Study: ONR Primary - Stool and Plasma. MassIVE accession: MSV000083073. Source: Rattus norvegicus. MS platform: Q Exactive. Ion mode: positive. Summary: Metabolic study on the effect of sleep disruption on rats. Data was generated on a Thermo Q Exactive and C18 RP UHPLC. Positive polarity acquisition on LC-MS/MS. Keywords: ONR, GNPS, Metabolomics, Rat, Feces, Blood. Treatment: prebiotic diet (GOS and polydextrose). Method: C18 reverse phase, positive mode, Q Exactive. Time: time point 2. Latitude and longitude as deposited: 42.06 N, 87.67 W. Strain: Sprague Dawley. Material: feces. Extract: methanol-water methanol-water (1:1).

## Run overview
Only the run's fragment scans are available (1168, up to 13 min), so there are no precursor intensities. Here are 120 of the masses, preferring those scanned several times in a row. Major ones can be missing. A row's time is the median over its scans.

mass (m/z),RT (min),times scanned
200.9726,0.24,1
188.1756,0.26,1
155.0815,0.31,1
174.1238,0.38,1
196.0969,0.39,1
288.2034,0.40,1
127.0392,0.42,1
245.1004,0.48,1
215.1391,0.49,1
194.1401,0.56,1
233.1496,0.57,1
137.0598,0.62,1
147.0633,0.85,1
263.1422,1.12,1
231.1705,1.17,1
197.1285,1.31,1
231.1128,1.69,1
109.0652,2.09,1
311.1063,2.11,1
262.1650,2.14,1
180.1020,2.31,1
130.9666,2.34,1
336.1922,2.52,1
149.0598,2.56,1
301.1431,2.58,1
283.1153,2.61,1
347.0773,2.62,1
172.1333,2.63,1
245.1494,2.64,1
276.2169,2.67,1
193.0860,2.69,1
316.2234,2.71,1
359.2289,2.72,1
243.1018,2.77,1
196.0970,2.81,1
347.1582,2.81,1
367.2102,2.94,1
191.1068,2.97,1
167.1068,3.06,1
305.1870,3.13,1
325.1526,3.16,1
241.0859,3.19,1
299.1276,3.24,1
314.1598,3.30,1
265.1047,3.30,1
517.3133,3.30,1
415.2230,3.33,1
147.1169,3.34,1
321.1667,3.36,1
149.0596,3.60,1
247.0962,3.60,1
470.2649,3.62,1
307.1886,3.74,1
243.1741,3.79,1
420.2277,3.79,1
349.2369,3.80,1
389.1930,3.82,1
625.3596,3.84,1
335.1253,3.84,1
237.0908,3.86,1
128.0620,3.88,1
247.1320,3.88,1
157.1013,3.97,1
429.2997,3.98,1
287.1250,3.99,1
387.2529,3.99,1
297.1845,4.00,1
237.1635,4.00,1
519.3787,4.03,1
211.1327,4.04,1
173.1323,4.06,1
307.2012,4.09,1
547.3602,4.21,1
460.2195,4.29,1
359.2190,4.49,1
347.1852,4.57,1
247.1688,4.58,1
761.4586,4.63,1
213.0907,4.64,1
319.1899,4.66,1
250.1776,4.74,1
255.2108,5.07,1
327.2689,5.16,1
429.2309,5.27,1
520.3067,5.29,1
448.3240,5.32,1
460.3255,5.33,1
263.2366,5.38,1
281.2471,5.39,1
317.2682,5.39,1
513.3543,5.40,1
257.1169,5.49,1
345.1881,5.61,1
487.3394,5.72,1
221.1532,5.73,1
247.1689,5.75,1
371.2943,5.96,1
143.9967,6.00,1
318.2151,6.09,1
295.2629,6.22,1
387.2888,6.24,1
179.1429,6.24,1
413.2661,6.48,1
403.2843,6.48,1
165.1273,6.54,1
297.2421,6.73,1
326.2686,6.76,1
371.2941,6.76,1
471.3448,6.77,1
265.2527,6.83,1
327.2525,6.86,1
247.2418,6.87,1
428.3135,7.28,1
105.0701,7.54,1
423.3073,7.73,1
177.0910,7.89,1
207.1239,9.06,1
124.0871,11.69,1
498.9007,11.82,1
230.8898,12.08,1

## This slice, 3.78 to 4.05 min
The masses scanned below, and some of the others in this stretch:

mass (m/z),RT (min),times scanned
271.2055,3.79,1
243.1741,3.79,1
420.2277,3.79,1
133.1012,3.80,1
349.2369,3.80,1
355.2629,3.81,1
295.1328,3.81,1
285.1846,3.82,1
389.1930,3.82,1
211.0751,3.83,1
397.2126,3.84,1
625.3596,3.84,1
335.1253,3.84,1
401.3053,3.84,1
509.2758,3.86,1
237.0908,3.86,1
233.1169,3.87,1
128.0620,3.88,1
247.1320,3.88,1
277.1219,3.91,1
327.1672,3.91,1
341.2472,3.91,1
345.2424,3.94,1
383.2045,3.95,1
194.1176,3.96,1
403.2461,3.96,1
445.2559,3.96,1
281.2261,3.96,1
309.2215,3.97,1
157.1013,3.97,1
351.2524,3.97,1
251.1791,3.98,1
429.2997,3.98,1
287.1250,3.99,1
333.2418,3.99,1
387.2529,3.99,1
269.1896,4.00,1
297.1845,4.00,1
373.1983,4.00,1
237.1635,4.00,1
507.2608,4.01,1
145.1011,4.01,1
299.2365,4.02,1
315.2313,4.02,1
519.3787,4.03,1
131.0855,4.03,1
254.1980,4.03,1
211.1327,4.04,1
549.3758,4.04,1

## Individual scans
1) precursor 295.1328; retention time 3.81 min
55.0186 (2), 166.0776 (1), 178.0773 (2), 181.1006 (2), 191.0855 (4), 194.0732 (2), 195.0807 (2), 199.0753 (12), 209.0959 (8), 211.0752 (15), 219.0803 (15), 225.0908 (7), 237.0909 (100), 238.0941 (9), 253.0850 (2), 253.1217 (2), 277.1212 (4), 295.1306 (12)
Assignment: Assigned product ions: 237.0909 C16H13O2+, 225.0908 C15H13O2+, 219.0803 C16H11O+, 211.0752 C14H11O2+, 209.0959 C15H13O+, 199.0753 C13H11O2+. The ion is C19H19O3+.

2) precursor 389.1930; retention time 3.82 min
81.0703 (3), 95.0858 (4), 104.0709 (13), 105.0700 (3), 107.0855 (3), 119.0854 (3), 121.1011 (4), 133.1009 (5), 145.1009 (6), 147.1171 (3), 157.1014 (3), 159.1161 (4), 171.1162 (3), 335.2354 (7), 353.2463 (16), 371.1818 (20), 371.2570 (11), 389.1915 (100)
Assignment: Fragments with one fitting formula: 145.1009 C11H13+, 133.1009 C10H13+, 121.1011 C9H13+, 104.0709 C4H10NO2+, 95.0858 C7H11+.

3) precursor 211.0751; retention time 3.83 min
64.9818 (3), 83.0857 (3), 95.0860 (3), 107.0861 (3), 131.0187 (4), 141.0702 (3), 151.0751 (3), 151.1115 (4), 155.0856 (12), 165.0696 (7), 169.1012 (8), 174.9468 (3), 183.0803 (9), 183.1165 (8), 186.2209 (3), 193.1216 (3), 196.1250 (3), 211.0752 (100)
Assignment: Fragment formulas: 183.0803 C13H11O+, 165.0696 C13H9+, 155.0856 C12H11+, 141.0702 C11H9+. The ion is C14H11O2+.

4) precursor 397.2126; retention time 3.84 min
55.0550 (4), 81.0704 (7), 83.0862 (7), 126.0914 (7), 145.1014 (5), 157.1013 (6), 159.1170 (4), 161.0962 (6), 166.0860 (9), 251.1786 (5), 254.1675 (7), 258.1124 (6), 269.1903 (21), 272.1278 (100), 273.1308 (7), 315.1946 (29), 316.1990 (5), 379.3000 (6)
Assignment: Tentative formulas, best first: C23H29N2O4+, score 0.15. Fragments with one fitting formula: 157.1013 C12H13+, 145.1014 C11H13+, 126.0914 C7H12NO+, 83.0862 C6H11+, 81.0704 C6H9+.

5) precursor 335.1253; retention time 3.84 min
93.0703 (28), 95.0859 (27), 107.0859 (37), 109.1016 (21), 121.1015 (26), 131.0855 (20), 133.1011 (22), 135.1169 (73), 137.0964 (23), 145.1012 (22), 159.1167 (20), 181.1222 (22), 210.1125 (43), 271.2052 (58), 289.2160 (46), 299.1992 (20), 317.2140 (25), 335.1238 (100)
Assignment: Fragments with one fitting formula: 135.1169 C10H15+, 121.1015 C9H13+, 107.0859 C8H11+, 95.0859 C7H11+, 93.0703 C7H9+.

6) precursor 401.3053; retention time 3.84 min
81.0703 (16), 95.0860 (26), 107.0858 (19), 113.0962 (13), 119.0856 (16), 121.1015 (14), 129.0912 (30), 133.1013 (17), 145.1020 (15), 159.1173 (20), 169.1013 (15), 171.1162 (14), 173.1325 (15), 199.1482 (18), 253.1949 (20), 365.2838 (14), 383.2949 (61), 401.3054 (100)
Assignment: Assigned ions: 383.2949 C26H39O2+, 159.1173 C12H15+, 129.0912 C7H13O2+, 95.0860 C7H11+. The ion is C26H41O3+.

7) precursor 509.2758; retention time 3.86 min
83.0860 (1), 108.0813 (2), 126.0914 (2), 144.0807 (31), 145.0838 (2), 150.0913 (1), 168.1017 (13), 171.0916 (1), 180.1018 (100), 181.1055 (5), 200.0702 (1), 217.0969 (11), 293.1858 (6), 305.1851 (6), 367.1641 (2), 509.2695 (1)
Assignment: Tentative formulas, best first: C28H37N4O5+, score 0.25. Fragments with one fitting formula: 144.0807 C10H10N+.

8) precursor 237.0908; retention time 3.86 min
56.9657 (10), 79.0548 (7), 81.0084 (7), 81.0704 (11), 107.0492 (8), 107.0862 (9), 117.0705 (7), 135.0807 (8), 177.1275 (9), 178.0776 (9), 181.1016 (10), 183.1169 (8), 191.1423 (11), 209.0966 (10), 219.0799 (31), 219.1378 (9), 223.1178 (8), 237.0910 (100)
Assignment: Fragments: 219.0799 C16H11O+, 209.0966 C15H13O+, 181.1016 C14H13+, 107.0492 C7H7O+. Ion formula probably C16H13O2+.

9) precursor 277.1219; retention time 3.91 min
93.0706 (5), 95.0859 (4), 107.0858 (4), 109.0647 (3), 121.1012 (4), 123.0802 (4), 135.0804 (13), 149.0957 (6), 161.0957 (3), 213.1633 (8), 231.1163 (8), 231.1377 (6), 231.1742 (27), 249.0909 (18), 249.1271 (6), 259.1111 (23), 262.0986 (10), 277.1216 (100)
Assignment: Fragment formulas: 249.1271 C18H17O+, 249.0909 C17H13O2+, 231.1163 C18H15+, 135.0804 C9H11O+. The ion is C19H17O2+.

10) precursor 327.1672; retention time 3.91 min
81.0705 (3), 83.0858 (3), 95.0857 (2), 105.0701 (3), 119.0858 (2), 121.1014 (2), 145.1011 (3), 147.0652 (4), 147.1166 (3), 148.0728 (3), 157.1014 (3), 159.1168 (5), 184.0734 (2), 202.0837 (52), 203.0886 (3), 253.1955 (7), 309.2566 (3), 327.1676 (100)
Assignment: Ion formula probably C17H24N2NaO3+. This scan alone may not settle the call.

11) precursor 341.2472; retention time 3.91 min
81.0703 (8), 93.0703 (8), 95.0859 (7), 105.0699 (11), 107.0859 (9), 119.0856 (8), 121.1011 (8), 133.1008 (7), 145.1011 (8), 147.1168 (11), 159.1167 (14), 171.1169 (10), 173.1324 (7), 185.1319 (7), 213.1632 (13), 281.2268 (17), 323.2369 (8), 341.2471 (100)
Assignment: Fragments: 281.2268 C21H29+, 213.1632 C16H21+, 171.1169 C13H15+, 159.1167 C12H15+, 147.1168 C11H15+, 105.0699 C8H9+. C23H33O2+; most likely C23H36O4 as [M+H-2H2O]+. No structure assigned.
Candidates for C23H36O4 [M+H-2H2O]+, with the chance of each:
  CC(CC(=O)O)C1CCC2C3C=CC4CC(O)CCC4(C)C3CC(O)C12C 0.08
  CC(CC(=O)O)C1C=CC2C3C(O)CC4CC(O)CCC4(C)C3CCC12C (in silico) 0.03
  something else 0.89

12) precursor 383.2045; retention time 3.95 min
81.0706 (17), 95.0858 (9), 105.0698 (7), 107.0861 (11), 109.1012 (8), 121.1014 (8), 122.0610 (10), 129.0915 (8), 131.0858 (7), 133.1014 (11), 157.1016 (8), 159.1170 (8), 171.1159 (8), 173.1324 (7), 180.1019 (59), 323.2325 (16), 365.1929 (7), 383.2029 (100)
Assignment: Fragments with one fitting formula: 133.1014 C10H13+, 129.0915 C7H13O2+, 121.1014 C9H13+, 107.0861 C8H11+, 95.0858 C7H11+.

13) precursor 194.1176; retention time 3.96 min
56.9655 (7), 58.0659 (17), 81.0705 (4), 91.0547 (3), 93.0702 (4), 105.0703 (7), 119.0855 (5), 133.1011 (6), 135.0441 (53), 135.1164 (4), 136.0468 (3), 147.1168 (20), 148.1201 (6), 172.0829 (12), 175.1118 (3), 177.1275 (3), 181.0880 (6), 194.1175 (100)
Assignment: Assigned ions: 135.0441 C8H7O2+, 105.0703 C8H9+, 58.0659 C3H8N+. C11H16NO2+; most likely C11H15NO2 as [M+H]+. No structure assigned.
Candidates for C11H15NO2 [M+H]+, with the chance of each:
  CNC(C)Cc1cccc(C(=O)O)c1 (in silico) 0.11
  1,3-Benzodioxolylbutanamine, CCC(N)Cc1ccc2c(c1)OCO2 0.05
  4-[2-(methylamino)propyl]benzoic acid, CNC(C)Cc1ccc(C(=O)O)cc1 0.05
  something else 0.79

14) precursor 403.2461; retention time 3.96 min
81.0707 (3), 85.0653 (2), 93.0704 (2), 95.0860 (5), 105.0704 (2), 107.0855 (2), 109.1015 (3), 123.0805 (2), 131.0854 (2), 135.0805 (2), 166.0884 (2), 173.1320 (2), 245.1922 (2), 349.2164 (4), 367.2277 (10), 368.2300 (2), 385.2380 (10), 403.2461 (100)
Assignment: C24H35O5+; most likely C24H34O5 as [M+H]+. No structure assigned. This scan alone may not settle the call.

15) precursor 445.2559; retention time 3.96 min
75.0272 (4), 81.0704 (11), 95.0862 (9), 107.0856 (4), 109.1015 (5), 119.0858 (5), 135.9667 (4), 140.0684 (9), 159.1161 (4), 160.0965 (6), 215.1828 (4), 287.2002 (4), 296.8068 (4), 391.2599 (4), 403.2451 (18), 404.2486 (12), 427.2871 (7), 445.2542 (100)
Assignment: Neutral losses: C2H2O to 403.2451. Fragments with one fitting formula: 119.0858 C9H11+, 109.1015 C8H13+, 107.0856 C8H11+, 95.0862 C7H11+, 81.0704 C6H9+.

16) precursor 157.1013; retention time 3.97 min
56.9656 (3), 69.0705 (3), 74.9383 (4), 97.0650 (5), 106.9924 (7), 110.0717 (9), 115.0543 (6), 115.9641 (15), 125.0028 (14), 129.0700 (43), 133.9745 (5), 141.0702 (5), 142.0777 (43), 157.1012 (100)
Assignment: Peaks explained: 141.0702 C11H9+, 129.0700 C10H9+, 115.0543 C9H7+, 69.0705 C5H9+. The ion is C12H13+.

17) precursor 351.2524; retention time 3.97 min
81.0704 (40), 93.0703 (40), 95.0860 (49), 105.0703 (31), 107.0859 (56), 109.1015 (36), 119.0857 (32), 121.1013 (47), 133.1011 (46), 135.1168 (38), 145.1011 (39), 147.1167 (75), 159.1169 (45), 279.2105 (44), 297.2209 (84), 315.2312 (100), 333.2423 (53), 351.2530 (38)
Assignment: Fragment formulas: 315.2312 C21H31O2+, 297.2209 C21H29O+. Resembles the [M+H-H2O]+ spectrum of aphidicolin (CC1(CO)C(O)CCC2(C)C1CCC1CC3CC12CCC3(O)CO, m/z 321.2424); the precursor differs by +CH2O. (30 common, 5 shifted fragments) Ion formula C21H35O4+. The scaffold is a hypothesis.

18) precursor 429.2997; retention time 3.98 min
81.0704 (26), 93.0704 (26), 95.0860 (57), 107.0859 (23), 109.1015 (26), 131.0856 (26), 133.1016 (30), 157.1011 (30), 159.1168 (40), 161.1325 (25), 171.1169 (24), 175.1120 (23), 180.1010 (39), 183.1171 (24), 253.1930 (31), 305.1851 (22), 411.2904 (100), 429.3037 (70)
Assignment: Assigned product ions: 411.2904 C27H39O3+, 159.1168 C12H15+, 133.1016 C10H13+, 95.0860 C7H11+. Level 4: C27H41O4+.

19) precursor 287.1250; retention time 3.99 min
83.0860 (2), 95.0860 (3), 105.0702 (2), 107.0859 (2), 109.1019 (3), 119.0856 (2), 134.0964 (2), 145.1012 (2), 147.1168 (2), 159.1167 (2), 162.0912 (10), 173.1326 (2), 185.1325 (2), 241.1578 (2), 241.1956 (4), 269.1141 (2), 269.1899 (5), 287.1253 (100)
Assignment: Assigned product ions: 109.1019 C8H13+, 95.0860 C7H11+. C15H20NaO4+; most likely C15H20O4 as [M+Na]+. No structure assigned.

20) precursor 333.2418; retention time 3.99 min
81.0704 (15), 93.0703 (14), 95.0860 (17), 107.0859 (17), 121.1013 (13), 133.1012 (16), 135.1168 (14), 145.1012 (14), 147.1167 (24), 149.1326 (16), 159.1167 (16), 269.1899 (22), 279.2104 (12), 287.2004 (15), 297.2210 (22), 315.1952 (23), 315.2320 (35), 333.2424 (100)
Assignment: Peaks explained: 315.2320 C21H31O2+, 147.1167 C11H15+. C21H33O3+; most likely C21H32O3 as [M+H]+. No structure assigned. Likely class: Steroids and steroid derivatives.

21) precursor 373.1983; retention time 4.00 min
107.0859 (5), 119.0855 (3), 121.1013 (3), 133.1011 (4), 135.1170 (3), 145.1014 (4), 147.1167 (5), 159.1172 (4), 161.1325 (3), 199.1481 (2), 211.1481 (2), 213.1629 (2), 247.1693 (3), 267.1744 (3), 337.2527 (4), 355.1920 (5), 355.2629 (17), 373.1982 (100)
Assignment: Peaks explained: 147.1167 C11H15+, 107.0859 C8H11+. C20H30NaO5+; most likely C20H30O5 as [M+Na]+. No structure assigned.

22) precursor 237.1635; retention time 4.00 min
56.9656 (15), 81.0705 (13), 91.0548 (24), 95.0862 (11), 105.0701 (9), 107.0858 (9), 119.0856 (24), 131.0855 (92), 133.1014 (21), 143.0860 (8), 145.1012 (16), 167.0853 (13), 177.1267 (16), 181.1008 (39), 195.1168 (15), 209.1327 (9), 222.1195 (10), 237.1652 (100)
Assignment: Fragments: 181.1008 C14H13+, 145.1012 C11H13+, 133.1014 C10H13+, 131.0855 C10H11+, 119.0856 C9H11+, 91.0548 C7H7+. The ion is C18H21+.

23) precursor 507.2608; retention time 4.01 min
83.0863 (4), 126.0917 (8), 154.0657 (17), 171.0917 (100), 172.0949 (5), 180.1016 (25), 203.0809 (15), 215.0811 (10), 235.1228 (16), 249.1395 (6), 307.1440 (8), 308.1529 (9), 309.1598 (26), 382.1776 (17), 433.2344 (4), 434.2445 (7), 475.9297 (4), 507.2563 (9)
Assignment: Fragment formulas: 382.1776 C21H24N3O4+, 309.1598 C19H21N2O2+, 180.1016 C10H14NO2+, 171.0917 C11H11N2+. Ion formula probably C28H35N4O5+.

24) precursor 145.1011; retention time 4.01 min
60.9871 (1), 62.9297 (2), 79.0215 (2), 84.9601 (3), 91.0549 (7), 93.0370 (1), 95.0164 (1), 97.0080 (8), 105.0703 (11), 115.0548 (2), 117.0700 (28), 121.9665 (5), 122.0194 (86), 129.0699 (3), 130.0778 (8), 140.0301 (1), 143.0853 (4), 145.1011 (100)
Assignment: Peaks explained: 117.0700 C9H9+, 105.0703 C8H9+, 91.0549 C7H7+. The ion is C11H13+.

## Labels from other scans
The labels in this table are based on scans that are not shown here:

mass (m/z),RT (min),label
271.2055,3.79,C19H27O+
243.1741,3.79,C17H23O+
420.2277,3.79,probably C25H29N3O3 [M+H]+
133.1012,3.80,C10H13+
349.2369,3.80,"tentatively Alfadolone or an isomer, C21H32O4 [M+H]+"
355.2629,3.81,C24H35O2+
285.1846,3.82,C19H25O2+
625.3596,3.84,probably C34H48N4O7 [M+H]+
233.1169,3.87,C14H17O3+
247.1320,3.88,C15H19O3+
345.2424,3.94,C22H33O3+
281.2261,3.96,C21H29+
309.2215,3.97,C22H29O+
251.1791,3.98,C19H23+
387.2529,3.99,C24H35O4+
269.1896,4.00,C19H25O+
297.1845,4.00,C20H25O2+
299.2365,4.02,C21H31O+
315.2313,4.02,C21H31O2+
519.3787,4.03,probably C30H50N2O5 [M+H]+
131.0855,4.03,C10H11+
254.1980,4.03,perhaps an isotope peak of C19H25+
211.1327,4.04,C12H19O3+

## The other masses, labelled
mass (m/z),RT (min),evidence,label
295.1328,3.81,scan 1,C19H19O3+
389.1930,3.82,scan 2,not assigned
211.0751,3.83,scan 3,probably C14H11O2+
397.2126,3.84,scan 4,not assigned
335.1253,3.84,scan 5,not assigned
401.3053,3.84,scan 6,C26H41O3+
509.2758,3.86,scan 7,not assigned
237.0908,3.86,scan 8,tentatively C16H13O2+
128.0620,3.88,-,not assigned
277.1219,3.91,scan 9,probably C19H17O2+
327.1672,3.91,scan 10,tentatively C17H24N2NaO3+
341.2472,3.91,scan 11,probably C23H36O4 [M+H-2H2O]+
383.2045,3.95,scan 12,not assigned
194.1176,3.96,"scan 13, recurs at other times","probably C11H15NO2 [M+H]+ (perhaps background, or a peak's tail)"
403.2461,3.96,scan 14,probably C24H34O5 [M+H]+
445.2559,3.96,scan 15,not assigned
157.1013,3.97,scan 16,C12H13+
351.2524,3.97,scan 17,C21H35O4+
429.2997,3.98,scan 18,C27H41O4+
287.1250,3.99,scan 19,probably C15H20O4 [M+Na]+
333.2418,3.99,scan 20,probably C21H32O3 [M+H]+
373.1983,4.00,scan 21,probably C20H30O5 [M+Na]+
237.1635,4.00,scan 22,C18H21+
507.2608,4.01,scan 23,tentatively C28H35N4O5+
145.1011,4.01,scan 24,probably C11H13+
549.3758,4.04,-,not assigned